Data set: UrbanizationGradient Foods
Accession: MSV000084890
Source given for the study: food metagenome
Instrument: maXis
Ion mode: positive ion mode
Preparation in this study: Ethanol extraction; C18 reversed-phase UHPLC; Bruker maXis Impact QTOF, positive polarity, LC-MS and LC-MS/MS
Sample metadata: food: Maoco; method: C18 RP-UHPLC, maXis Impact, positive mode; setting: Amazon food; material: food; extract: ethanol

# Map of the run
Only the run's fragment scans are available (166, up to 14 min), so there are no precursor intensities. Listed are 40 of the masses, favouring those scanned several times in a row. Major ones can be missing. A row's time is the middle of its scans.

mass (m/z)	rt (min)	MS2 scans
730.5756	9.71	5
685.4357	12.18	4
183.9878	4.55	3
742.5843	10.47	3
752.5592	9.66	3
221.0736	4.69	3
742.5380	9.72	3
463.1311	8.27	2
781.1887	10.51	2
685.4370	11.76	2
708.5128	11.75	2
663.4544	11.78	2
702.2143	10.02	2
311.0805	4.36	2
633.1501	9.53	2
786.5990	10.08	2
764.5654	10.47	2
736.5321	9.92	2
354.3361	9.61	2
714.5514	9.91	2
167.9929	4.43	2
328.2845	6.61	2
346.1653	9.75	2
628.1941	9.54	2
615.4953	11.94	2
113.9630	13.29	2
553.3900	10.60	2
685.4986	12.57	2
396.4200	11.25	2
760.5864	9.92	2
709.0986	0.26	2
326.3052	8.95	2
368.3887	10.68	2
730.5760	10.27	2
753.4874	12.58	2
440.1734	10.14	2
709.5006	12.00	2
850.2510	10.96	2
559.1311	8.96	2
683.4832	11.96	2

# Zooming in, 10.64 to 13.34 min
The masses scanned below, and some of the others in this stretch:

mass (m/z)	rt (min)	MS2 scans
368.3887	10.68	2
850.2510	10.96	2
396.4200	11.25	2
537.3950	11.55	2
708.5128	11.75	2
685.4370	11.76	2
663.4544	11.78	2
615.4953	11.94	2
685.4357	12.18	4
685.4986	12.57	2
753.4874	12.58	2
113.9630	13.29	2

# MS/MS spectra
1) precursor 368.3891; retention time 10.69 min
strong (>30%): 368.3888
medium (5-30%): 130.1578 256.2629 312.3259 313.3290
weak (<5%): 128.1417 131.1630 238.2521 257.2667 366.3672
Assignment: Tentative composition C24H50NO+. The call may need more than this one scan. (p = 0.74).
Annotated peaks: 368.3888 = precursor; 312.3259 = C20H42NO+ (C4H8 lost); 256.2629 = C16H34NO+; 238.2521 = C16H32N+

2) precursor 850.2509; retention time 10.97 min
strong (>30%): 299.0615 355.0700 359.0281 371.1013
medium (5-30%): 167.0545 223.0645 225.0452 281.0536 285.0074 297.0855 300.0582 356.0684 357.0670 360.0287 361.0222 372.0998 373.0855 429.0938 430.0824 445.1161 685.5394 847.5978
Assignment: Reads as siloxane background ion. (p = 0.95)

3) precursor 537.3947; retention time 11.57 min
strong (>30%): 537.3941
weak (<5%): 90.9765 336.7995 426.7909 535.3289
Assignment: Tentative composition C35H53O4+.

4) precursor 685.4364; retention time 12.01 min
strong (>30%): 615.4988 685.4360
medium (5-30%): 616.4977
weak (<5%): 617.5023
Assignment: Tentative composition C42H63NaO4P+. Another ion of the same compound would help confirm this.

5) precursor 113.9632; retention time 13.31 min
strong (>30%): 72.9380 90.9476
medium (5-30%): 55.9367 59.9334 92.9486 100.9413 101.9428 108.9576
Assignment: Reads as inorganic or metal-containing ion. (p = 0.80)

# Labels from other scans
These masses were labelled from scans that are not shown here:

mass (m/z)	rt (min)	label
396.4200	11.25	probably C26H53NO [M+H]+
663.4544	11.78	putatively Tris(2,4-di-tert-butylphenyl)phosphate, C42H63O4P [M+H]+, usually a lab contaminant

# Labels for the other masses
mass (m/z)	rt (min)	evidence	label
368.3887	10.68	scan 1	tentatively C24H50NO+
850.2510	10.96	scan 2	probably a siloxane background ion
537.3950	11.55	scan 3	tentatively C35H53O4+
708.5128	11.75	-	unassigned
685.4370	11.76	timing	probably [M+Na]+ of the molecule that gives 663.4544 (putatively Tris(2,4-di-tert-butylphenyl)phosphate), usually a lab contaminant
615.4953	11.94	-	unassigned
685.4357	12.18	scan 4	tentatively C42H63NaO4P+
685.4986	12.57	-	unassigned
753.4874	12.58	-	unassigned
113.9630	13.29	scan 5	probably an inorganic or metal-containing ion

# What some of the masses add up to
- At 11.78 min, 2 masses probably come from one molecule, putatively Tris(2,4-di-tert-butylphenyl)phosphate (C42H63O4P), usually a lab contaminant: 663.4544 [M+H]+ and 685.4370 [M+Na]+.